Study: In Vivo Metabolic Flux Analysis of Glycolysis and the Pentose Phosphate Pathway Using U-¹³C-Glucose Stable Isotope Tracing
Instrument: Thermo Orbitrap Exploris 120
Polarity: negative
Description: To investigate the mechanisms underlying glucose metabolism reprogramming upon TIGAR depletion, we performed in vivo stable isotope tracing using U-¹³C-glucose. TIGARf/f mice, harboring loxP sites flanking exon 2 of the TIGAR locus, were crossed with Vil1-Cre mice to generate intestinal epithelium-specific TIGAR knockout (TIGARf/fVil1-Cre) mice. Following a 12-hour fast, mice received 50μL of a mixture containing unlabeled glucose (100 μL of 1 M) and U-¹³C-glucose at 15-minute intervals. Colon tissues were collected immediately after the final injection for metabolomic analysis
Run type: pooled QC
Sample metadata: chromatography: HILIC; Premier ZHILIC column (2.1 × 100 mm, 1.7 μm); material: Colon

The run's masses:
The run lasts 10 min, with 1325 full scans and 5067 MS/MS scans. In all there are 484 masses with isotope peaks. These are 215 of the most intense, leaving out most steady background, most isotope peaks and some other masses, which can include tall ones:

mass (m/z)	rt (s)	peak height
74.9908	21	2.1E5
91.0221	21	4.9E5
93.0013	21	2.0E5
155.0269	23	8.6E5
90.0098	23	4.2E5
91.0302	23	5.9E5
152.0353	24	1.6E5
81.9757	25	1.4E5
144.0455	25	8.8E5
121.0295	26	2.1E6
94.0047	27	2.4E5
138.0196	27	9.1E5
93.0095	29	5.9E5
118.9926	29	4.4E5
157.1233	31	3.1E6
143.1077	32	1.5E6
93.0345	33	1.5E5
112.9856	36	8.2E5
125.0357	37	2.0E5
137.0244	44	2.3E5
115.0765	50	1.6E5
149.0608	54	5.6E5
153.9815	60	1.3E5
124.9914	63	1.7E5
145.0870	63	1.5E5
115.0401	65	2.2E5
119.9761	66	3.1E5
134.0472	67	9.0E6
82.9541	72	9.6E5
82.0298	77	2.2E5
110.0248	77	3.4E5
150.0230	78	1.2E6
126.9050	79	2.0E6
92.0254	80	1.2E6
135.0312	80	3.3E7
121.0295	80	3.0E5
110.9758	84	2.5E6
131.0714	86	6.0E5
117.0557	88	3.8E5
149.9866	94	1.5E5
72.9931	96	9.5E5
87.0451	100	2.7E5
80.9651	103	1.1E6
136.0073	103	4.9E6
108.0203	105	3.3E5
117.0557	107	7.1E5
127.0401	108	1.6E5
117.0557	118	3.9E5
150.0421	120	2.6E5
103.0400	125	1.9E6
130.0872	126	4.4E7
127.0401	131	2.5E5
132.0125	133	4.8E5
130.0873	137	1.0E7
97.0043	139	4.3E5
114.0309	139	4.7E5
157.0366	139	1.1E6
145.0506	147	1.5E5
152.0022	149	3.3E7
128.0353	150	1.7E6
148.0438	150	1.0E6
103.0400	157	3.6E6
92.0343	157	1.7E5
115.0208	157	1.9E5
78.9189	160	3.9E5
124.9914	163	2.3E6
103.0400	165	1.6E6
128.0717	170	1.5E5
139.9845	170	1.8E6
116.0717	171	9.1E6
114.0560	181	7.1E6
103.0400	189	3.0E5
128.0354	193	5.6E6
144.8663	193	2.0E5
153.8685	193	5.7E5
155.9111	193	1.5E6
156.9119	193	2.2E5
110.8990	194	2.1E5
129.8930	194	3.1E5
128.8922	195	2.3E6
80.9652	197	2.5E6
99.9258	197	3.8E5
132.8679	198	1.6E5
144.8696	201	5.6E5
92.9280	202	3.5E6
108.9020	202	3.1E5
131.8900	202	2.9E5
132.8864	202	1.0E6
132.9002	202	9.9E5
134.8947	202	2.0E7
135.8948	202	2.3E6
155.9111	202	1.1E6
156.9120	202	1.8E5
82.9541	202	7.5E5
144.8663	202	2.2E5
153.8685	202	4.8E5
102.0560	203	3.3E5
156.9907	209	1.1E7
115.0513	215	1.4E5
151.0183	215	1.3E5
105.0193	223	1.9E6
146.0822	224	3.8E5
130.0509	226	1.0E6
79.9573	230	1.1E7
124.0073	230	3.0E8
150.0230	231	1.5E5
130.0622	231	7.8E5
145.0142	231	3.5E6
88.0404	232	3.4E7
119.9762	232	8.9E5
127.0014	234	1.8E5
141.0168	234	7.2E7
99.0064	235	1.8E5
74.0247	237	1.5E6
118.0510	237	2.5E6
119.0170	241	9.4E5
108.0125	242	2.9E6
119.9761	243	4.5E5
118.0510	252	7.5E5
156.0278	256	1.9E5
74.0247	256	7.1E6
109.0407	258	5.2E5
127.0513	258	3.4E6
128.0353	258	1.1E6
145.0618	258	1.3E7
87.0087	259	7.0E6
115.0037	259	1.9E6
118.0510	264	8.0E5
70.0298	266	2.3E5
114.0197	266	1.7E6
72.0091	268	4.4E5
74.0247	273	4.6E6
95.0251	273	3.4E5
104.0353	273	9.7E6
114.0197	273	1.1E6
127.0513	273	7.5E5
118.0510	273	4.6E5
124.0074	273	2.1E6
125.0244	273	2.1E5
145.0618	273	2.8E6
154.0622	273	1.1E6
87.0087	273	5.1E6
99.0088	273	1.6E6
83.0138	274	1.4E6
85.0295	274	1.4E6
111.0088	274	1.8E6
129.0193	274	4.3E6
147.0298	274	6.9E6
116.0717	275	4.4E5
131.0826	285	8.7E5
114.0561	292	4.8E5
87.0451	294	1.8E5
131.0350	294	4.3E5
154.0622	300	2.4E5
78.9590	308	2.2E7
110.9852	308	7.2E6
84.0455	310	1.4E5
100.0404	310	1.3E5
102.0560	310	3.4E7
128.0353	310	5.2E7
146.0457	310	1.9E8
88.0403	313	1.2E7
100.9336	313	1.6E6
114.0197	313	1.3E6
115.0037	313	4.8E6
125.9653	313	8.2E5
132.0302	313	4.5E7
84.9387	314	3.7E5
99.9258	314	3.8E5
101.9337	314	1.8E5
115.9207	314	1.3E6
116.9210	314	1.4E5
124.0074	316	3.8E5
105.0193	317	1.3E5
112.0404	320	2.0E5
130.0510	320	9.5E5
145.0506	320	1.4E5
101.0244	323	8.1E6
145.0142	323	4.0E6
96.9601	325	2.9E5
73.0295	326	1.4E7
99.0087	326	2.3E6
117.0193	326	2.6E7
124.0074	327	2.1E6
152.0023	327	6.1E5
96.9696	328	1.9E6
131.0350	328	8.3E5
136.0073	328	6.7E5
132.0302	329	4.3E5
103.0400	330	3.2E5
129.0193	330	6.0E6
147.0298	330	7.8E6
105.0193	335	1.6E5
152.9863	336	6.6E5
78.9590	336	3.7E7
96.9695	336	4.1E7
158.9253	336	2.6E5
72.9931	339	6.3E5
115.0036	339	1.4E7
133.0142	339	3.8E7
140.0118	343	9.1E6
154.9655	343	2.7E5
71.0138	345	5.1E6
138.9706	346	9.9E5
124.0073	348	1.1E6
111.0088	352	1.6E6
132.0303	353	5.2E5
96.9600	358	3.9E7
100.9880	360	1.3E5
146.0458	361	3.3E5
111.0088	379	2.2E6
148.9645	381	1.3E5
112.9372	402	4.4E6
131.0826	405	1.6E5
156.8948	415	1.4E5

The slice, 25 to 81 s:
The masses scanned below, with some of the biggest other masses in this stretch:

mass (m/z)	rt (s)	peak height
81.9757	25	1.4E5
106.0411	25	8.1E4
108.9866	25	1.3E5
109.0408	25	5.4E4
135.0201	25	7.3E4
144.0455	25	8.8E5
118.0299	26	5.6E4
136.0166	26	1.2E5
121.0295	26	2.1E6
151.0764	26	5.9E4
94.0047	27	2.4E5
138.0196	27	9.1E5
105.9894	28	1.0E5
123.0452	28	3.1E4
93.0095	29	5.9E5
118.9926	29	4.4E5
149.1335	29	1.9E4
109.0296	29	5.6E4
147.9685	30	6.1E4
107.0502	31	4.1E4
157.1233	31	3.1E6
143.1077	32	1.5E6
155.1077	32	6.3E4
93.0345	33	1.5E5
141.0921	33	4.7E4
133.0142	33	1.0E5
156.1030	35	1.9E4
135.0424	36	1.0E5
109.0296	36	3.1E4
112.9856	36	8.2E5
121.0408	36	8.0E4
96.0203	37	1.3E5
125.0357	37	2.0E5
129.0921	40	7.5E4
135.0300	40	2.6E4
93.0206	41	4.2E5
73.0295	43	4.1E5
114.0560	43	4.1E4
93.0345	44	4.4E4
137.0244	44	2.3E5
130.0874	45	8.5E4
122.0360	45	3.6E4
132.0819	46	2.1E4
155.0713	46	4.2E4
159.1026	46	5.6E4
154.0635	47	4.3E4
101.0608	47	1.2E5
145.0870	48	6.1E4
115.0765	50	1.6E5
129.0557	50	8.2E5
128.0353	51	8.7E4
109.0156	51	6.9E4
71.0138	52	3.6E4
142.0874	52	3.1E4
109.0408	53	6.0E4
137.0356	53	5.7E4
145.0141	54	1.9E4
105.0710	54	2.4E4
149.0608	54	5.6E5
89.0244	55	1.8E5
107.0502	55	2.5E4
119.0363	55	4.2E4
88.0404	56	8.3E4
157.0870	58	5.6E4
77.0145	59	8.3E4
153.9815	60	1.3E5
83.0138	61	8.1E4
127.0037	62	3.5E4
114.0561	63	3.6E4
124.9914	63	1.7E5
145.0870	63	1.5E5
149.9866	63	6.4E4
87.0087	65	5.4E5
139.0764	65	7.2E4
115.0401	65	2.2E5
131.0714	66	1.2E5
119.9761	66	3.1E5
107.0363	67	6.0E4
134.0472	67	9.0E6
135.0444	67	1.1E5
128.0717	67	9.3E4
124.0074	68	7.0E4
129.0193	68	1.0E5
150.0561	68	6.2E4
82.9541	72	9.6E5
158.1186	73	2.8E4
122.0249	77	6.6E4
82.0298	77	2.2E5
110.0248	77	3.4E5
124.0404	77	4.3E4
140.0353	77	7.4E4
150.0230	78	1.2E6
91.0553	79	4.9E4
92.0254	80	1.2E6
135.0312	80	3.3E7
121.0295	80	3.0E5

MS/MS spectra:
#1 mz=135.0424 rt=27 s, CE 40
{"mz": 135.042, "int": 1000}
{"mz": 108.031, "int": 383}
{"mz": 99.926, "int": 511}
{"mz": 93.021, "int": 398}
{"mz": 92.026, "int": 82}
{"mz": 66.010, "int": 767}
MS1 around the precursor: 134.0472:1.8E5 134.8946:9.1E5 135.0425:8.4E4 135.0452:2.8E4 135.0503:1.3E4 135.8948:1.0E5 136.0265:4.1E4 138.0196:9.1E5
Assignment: Ion C4H3N6-, likely [M-H]- of C4H4N6; structure open. Estimated probability 0.99.

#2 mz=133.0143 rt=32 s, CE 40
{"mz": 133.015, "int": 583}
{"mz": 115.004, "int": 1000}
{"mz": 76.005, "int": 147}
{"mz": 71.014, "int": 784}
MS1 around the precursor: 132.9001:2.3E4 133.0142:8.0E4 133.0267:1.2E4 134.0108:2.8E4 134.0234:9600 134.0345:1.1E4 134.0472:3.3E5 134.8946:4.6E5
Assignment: Ion formula C4H5O5-; adduct and structure open. Estimated probability 1.00.
Fragment ions:
71.014: C3H3O2- loss of CH2O3
115.004: C4H3O4- loss of H2O
133.015: precursor

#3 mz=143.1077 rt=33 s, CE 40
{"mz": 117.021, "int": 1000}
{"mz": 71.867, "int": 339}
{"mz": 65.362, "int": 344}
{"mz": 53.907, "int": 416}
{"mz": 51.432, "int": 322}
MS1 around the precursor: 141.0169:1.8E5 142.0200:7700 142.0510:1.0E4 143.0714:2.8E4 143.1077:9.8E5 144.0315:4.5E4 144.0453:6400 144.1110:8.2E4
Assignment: Tentative composition C8H15O2-. Possibly formed in the source. Some main peaks are unassigned, so the spectrum may be mixed.

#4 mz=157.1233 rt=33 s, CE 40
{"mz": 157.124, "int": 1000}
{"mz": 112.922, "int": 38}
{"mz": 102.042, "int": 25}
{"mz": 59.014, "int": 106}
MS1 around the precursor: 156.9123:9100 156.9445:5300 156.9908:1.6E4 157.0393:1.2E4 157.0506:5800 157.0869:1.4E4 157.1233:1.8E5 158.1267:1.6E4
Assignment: Ion C9H17O2-, likely [M-H]- of C9H18O2; structure open. Estimated probability 0.85.
Fragment ions:
59.014: C2H3O2- loss of C7H14
157.124: precursor
Structure candidates for C9H18O2 [M-H]-, most likely first:
Heptyl acetate, CCCCCCCOC(C)=O (32%)
not listed (68%)

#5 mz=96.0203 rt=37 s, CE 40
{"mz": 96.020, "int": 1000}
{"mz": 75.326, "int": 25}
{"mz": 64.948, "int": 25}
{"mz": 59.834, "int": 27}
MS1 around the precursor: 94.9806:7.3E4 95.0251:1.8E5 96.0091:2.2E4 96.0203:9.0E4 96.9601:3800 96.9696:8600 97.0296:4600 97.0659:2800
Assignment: Tentative composition C3H2N3O-. This scan alone may not settle the call.

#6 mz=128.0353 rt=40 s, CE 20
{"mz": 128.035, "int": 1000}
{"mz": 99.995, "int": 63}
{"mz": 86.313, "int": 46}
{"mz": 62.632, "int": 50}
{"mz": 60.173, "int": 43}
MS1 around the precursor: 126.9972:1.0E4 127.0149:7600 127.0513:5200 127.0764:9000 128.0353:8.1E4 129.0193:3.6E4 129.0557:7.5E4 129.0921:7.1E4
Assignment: Tentative composition C5H6NO3-. This scan alone may not settle the call.

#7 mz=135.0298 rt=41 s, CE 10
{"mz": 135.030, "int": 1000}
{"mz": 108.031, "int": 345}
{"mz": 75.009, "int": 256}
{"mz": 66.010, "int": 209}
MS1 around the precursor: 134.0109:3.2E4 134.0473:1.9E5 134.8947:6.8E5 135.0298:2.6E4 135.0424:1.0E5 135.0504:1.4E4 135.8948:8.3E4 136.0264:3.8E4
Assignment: Ion formula C4H7O5-; adduct and structure open. The spectrum may be mixed.

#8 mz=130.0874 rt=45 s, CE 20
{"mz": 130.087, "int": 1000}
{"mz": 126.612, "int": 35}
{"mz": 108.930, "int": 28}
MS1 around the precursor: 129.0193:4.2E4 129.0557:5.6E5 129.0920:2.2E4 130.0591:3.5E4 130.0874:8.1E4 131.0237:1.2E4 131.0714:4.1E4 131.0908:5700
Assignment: Tentative composition C6H12NO2-. Possibly formed in the source.

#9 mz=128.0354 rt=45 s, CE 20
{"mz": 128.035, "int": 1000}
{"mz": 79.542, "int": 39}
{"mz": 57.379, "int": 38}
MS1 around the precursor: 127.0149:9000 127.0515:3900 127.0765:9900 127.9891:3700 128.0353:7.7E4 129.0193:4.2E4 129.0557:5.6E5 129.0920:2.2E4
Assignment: Tentative composition C5H6NO3-. This scan alone may not settle the call.

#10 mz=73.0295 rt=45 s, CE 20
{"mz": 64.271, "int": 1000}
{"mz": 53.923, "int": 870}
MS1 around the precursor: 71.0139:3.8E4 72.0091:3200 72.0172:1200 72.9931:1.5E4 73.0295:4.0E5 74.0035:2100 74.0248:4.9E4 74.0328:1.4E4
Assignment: Tentative composition C3H5O2-. Possibly formed in the source. Some main peaks are unassigned, so the spectrum may be mixed.

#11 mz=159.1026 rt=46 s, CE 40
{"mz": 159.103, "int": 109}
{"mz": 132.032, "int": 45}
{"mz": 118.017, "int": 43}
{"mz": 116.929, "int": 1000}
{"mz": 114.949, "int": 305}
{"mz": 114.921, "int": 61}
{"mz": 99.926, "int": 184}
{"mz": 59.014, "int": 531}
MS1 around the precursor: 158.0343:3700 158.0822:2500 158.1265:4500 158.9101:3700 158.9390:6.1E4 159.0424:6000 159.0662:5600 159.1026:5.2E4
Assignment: Ion C8H15O3-, likely [M-H]- of C8H16O3; structure open. Some main peaks are unassigned, so the spectrum may be mixed. The spectrum may be mixed.

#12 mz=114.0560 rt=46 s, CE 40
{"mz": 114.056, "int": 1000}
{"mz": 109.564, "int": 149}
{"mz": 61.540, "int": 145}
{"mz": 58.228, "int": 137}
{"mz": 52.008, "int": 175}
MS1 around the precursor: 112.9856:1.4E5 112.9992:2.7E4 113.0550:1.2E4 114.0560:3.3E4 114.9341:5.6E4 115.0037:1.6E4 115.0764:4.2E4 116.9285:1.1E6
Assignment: Ion formula C5H8NO2-; adduct and structure open. This scan alone may not settle the call.

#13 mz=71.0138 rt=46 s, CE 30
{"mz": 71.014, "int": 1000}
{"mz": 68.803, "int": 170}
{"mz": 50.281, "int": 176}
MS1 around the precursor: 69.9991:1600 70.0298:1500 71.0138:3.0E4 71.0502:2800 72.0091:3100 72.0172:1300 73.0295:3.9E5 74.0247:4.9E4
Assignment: Tentative composition C3H3O2-. This scan alone may not settle the call.

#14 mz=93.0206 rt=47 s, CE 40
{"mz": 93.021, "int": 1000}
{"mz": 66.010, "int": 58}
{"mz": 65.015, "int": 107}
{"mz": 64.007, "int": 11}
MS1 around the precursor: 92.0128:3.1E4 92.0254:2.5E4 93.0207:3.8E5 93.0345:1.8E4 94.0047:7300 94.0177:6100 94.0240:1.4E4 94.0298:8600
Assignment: Ion C3HN4-, likely [M-H]- of C3H2N4; structure open.

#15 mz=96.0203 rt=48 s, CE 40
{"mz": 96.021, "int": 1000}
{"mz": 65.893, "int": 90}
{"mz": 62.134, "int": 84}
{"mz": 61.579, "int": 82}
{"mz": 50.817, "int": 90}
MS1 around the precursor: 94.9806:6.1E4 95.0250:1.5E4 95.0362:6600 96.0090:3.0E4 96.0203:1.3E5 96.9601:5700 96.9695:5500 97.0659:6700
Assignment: Tentative composition C3H2N3O-. This scan alone may not settle the call.

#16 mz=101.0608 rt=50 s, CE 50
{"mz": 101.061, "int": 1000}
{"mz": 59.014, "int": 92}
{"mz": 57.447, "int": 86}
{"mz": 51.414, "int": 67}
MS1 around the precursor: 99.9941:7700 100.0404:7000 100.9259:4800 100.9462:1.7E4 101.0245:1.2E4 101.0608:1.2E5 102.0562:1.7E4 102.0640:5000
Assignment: Ion formula C5H9O2-; adduct and structure open. Possibly formed in the source.

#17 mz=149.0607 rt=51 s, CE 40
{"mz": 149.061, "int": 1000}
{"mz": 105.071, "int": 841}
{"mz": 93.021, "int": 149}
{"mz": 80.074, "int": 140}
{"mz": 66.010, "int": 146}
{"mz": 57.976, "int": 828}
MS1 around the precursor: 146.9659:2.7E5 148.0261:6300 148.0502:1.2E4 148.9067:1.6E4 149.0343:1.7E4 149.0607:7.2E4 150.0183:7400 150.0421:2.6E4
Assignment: Ion C9H9O2-, likely [M-H]- of C9H10O2; structure open.

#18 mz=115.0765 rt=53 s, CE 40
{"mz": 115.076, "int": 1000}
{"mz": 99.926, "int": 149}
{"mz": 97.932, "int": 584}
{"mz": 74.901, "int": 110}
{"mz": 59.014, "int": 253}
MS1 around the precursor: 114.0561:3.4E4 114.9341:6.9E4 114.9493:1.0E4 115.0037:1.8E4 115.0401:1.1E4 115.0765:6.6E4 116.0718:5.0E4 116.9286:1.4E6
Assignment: Ion C6H11O2-, likely [M-H]- of C6H12O2; structure open. The spectrum may be mixed.

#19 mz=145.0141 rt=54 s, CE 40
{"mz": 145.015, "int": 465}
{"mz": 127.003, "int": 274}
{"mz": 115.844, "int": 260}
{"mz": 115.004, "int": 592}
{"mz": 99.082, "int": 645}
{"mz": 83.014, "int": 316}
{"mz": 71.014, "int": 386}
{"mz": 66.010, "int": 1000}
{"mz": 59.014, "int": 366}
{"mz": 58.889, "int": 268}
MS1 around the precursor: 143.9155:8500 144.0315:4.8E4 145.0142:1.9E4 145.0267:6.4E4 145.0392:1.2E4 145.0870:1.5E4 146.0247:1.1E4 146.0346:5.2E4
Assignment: Ion formula C5H5O5-; adduct and structure open. The spectrum may be mixed.

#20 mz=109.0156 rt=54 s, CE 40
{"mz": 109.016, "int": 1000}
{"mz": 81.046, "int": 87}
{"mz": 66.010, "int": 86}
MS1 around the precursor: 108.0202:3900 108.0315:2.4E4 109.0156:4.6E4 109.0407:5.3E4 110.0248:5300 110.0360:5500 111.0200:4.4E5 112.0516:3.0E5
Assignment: Ion C3HN4O-, likely [M-H]- of C3H2N4O; structure open. The spectrum may be mixed.

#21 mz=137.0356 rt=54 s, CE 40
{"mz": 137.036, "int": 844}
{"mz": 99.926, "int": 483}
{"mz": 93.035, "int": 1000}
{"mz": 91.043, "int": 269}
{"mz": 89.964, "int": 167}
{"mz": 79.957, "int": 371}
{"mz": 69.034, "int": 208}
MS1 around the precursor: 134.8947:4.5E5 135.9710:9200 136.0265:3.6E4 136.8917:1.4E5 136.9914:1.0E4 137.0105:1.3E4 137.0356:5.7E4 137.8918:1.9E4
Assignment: Ion formula C6H5N2O2-; adduct and structure open. The spectrum may be mixed.

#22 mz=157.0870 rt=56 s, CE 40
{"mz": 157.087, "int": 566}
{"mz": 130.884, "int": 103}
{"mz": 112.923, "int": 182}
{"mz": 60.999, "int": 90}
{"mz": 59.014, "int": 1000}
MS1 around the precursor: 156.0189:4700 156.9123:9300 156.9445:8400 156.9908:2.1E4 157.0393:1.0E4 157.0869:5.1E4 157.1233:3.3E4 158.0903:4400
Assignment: Ion C8H13O3-, likely [M-H]- of C8H14O3; structure open. Estimated probability 0.86. The spectrum may be mixed.
Fragment ions:
59.014: C2H3O2- loss of C6H10O
157.087: precursor

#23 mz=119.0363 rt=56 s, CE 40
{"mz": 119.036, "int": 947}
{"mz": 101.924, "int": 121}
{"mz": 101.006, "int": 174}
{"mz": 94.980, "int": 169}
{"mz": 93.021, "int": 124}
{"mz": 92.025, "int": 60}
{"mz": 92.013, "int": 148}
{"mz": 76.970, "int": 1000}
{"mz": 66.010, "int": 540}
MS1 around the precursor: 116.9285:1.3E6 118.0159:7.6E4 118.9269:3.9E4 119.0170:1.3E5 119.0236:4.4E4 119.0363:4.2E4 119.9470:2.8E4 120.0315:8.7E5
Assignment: Tentative composition C5H3N4-. The spectrum may be mixed.

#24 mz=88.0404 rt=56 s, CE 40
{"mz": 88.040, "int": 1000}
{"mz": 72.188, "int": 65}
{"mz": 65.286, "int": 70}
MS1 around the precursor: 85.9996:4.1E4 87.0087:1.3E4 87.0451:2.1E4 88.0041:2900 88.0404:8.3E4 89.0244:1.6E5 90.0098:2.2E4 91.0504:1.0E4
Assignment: Ion formula C3H6NO2-; adduct and structure open. This scan alone may not settle the call.

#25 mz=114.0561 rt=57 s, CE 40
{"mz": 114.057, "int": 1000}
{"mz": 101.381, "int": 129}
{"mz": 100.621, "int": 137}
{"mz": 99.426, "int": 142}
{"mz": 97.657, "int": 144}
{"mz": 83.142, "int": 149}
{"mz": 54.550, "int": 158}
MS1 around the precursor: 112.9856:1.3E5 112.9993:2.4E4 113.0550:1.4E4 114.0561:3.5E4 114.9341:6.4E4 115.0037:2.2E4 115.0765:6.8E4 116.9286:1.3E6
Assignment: Ion formula C5H8NO2-; adduct and structure open. This scan alone may not settle the call.

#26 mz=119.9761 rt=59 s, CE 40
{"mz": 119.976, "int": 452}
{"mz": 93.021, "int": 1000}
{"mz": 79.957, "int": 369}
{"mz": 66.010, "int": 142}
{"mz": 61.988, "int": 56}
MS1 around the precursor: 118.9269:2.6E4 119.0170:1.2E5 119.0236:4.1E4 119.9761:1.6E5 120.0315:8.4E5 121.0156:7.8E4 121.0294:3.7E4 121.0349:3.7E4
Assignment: Ion C2H2NO3S-, likely [M-H]- of C2H3NO3S; structure open. The spectrum may be mixed.

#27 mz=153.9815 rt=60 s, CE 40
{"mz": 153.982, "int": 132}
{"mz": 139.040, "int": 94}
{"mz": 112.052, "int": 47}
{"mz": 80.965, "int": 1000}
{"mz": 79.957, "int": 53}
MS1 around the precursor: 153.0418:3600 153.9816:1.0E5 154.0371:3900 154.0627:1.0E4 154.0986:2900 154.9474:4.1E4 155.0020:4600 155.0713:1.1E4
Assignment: Likely 2-nitroethanesulfonic acid, O=[N+]([O-])CCS(=O)(=O)O (C2H5NO5S, [M-H]-). Estimated probability 0.78. Class: Organic sulfonic acids and derivatives.
Fragment ions:
80.965: HO3S- loss of C2H3NO2
153.982: precursor
Structure candidates for C2H5NO5S [M-H]-, most likely first:
2-nitroethanesulfonic acid, O=[N+]([O-])CCS(=O)(=O)O (78%)
not listed (22%)

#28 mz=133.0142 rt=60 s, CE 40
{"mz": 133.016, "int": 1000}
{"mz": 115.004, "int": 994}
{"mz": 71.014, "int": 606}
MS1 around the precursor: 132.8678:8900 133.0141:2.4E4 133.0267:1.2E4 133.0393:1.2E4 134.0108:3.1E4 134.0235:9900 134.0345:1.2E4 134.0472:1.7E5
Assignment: Ion formula C4H5O5-; adduct and structure open. Estimated probability 1.00.
Fragment ions:
71.014: C3H3O2- loss of CH2O3
115.004: C4H3O4- loss of H2O
133.016: precursor

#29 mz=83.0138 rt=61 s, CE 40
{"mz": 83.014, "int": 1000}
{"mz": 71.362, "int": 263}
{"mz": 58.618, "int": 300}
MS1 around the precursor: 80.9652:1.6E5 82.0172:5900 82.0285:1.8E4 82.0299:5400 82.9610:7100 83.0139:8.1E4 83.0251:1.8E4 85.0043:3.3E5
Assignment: Ion formula C4H3O2-; adduct and structure open. Another ion of the same compound would help confirm this.

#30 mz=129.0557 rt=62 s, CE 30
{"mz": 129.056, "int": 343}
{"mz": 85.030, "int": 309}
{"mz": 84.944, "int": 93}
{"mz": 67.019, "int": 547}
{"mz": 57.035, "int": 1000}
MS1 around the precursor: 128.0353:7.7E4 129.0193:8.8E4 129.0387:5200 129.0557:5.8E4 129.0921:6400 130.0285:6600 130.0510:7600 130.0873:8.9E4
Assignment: Ion formula C6H9O3-; adduct and structure open. Estimated probability 1.00.
Fragment ions:
57.035: C3H5O- loss of C3H4O2
67.019: C4H3O- loss of C2H6O2
85.030: C4H5O2- loss of C2H4O
129.056: precursor

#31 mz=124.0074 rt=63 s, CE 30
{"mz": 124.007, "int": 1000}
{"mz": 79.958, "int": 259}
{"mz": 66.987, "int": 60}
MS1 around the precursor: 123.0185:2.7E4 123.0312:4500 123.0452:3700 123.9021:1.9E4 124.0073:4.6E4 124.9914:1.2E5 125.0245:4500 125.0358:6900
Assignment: Ion C2H6NO3S-, likely [M-H]- of C2H7NO3S; structure open. Estimated probability 0.95.
Fragment ions:
66.987: H3O2S- loss of C2H3NO
124.007: precursor
Structure candidates for C2H7NO3S [M-H]-, most likely first:
Taurine, NCCS(=O)(=O)O (22%)
not listed (78%)

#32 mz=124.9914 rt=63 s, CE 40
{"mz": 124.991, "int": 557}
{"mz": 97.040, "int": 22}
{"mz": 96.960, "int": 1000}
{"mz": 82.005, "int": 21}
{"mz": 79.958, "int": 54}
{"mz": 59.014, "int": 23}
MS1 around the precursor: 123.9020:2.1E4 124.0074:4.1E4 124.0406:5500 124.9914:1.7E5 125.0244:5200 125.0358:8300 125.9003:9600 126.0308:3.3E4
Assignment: Likely Ethyl sulfate, CCOS(=O)(=O)O (C2H6O4S, [M-H]-). Estimated probability 0.87. Class: Organic sulfuric acids and derivatives.
Fragment ions:
96.960: HO4S- hydrogen sulfate
124.991: precursor
Structure candidates for C2H6O4S [M-H]-, most likely first:
Ethyl sulfate, CCOS(=O)(=O)O (87%)
not listed (13%)

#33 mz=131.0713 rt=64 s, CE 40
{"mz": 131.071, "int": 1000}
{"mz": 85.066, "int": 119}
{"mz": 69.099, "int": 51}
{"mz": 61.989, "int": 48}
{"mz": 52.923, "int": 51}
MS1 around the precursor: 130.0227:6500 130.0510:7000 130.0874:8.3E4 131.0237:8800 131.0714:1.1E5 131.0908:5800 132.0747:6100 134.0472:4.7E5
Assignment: Ion formula C6H11O3-; adduct and structure open.

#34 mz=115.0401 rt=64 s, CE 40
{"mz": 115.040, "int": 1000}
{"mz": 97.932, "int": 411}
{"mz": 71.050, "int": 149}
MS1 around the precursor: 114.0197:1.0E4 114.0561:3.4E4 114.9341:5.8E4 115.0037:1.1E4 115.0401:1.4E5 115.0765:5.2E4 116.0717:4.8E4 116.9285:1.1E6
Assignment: Ion C5H7O3-, likely [M-H]- of C5H8O3; structure open. The spectrum may be mixed.

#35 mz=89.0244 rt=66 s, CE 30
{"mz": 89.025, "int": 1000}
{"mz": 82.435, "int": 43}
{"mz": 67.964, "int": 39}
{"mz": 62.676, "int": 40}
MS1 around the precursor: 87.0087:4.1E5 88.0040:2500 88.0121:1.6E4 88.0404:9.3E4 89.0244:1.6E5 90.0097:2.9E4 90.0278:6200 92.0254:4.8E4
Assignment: Ion formula C3H5O3-; adduct and structure open. This scan alone may not settle the call.

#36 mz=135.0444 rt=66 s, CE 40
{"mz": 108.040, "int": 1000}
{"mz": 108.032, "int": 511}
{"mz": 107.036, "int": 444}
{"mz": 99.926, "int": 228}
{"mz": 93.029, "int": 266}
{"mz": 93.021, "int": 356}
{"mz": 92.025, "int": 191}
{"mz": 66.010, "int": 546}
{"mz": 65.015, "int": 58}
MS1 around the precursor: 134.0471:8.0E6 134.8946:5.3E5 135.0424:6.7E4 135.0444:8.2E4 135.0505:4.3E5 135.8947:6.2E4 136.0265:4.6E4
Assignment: By mass alone: 107.036 C4H3N4-, 92.025 C4H2N3-. The spectrum may be mixed.

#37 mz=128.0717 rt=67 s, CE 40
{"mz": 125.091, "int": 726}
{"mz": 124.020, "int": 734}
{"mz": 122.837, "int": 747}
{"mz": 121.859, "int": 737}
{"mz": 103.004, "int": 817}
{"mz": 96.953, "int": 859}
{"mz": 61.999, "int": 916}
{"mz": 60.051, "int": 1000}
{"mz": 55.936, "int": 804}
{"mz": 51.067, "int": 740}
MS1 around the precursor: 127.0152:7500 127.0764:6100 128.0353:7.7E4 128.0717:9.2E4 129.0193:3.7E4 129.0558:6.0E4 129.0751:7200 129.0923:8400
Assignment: Tentative composition C6H10NO2-.

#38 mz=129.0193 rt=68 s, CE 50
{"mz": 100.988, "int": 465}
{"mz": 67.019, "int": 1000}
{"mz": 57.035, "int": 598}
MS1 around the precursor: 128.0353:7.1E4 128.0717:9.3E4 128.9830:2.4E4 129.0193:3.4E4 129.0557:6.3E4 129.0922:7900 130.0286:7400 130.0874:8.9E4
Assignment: Ion formula C5H5O4-; adduct and structure open. Estimated probability 1.00.
Fragment ions:
57.035: C3H5O- loss of C2O3
67.019: C4H3O- loss of CH2O3
100.988: C3HO4- loss of C2H4

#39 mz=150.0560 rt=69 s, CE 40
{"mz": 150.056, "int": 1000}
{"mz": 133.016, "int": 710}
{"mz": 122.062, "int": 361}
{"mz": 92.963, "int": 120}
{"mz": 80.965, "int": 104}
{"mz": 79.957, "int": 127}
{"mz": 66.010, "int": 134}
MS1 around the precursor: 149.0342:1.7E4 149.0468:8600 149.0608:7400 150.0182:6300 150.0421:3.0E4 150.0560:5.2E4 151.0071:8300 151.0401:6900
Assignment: Tentative composition C8H8NO2-.

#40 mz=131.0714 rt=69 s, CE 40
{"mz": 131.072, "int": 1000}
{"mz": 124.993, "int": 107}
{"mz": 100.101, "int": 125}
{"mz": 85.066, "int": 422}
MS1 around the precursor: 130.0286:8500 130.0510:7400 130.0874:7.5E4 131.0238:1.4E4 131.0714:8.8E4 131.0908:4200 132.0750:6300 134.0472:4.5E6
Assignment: Ion formula C6H11O3-; adduct and structure open. Estimated probability 1.00.
Fragment ions:
85.066: C5H9O- loss of CH2O2
131.072: precursor

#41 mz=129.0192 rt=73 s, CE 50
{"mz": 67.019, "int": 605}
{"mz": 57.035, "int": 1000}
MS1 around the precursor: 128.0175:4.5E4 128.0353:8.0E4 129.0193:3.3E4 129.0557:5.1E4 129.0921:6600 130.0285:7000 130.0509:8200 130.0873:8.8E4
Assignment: Ion formula C5H5O4-; adduct and structure open. Estimated probability 1.00. The spectrum may be mixed.
Fragment ions:
57.035: C3H5O- loss of C2O3
67.019: C4H3O- loss of CH2O3

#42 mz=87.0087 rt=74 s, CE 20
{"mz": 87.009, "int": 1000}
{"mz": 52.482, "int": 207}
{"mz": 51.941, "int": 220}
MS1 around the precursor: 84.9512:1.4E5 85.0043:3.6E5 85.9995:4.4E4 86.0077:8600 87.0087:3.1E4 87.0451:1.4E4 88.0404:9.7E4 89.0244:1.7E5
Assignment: Tentative composition C3H3O3-. Another ion of the same compound would help confirm this.

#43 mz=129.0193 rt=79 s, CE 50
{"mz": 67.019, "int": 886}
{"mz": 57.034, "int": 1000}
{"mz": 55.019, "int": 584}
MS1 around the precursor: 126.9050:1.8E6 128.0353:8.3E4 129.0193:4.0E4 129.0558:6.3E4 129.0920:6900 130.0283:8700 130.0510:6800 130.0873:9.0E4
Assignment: Ion formula C5H5O4-; adduct and structure open. Estimated probability 1.00.
Fragment ions:
55.019: C3H3O- loss of C2H2O3
57.034: C3H5O- loss of C2O3
67.019: C4H3O- loss of CH2O3

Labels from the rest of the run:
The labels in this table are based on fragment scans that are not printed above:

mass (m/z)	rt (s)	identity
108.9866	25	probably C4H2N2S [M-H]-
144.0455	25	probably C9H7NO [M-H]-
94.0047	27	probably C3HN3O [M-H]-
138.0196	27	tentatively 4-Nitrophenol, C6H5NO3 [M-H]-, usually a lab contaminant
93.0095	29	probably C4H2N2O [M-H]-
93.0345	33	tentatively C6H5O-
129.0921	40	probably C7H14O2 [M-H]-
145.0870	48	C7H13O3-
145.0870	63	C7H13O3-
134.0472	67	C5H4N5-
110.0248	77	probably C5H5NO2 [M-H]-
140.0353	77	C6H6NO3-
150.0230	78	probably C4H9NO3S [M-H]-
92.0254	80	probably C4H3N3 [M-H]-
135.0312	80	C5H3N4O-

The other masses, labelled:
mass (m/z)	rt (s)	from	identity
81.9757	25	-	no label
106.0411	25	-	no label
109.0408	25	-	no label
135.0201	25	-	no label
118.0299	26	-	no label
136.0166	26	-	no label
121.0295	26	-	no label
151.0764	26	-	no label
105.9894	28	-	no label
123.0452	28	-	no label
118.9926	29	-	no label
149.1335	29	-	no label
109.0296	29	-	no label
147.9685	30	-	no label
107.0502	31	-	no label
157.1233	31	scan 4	probably C9H18O2 [M-H]-
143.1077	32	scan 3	tentatively C8H15O2- (the spectrum may be mixed)
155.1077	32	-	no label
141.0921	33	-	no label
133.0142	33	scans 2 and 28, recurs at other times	C4H5O5- (perhaps background, or a peak's tail)
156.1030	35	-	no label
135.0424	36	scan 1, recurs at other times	probably C4H4N6 [M-H]- (perhaps background, or a peak's tail)
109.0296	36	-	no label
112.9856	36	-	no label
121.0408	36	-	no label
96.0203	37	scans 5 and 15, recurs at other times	tentatively C3H2N3O- (perhaps background, or a peak's tail)
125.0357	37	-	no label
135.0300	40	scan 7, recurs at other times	probably C4H7O5- (the spectrum may be mixed) (perhaps background, or a peak's tail)
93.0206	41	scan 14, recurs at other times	probably C3H2N4 [M-H]- (perhaps background, or a peak's tail)
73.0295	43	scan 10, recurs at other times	tentatively C3H5O2- (the spectrum may be mixed) (perhaps background, or a peak's tail)
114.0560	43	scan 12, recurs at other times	probably C5H8NO2- (perhaps background, or a peak's tail)
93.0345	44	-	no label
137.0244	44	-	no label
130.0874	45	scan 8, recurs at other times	tentatively C6H12NO2- (perhaps background, or a peak's tail)
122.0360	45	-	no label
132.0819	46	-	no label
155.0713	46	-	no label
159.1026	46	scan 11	probably C8H16O3 [M-H]- (the spectrum may be mixed)
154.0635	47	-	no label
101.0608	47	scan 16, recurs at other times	probably C5H9O2- (perhaps background, or a peak's tail)
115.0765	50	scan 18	probably C6H12O2 [M-H]- (the spectrum may be mixed)
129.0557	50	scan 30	C6H9O3-
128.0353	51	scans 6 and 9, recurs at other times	tentatively C5H6NO3- (perhaps background, or a peak's tail)
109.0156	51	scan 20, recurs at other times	probably C3H2N4O [M-H]- (the spectrum may be mixed) (perhaps background, or a peak's tail)
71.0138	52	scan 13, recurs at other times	tentatively C3H3O2- (perhaps background, or a peak's tail)
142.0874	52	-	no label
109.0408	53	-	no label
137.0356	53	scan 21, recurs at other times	probably C6H5N2O2- (the spectrum may be mixed) (perhaps background, or a peak's tail)
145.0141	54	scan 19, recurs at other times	probably C5H5O5- (the spectrum may be mixed) (perhaps background, or a peak's tail)
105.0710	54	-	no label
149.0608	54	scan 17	probably C9H10O2 [M-H]-
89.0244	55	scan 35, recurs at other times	probably C3H5O3- (perhaps background, or a peak's tail)
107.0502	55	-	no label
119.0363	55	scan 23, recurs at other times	tentatively C5H3N4- (the spectrum may be mixed) (perhaps background, or a peak's tail)
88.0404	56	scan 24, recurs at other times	probably C3H6NO2- (perhaps background, or a peak's tail)
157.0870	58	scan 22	probably C8H14O3 [M-H]- (the spectrum may be mixed)
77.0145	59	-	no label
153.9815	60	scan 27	likely 2-nitroethanesulfonic acid, C2H5NO5S [M-H]-
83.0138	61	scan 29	probably C4H3O2-
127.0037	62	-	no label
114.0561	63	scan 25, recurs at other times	probably C5H8NO2- (perhaps background, or a peak's tail)
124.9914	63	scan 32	likely Ethyl sulfate, C2H6O4S [M-H]-
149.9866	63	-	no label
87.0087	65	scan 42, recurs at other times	tentatively C3H3O3- (perhaps background, or a peak's tail)
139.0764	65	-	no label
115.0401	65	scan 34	probably C5H8O3 [M-H]- (the spectrum may be mixed)
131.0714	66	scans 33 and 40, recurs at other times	probably C6H11O3- (perhaps background, or a peak's tail)
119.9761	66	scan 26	probably C2H3NO3S [M-H]- (the spectrum may be mixed)
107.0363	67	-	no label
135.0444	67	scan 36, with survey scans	probably an isotope peak of 134.0472
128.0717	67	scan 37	tentatively C6H10NO2-
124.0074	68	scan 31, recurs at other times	probably C2H7NO3S [M-H]- (perhaps background, or a peak's tail)
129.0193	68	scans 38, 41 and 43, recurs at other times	C5H5O4- (perhaps background, or a peak's tail)
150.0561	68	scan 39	tentatively C8H8NO2-
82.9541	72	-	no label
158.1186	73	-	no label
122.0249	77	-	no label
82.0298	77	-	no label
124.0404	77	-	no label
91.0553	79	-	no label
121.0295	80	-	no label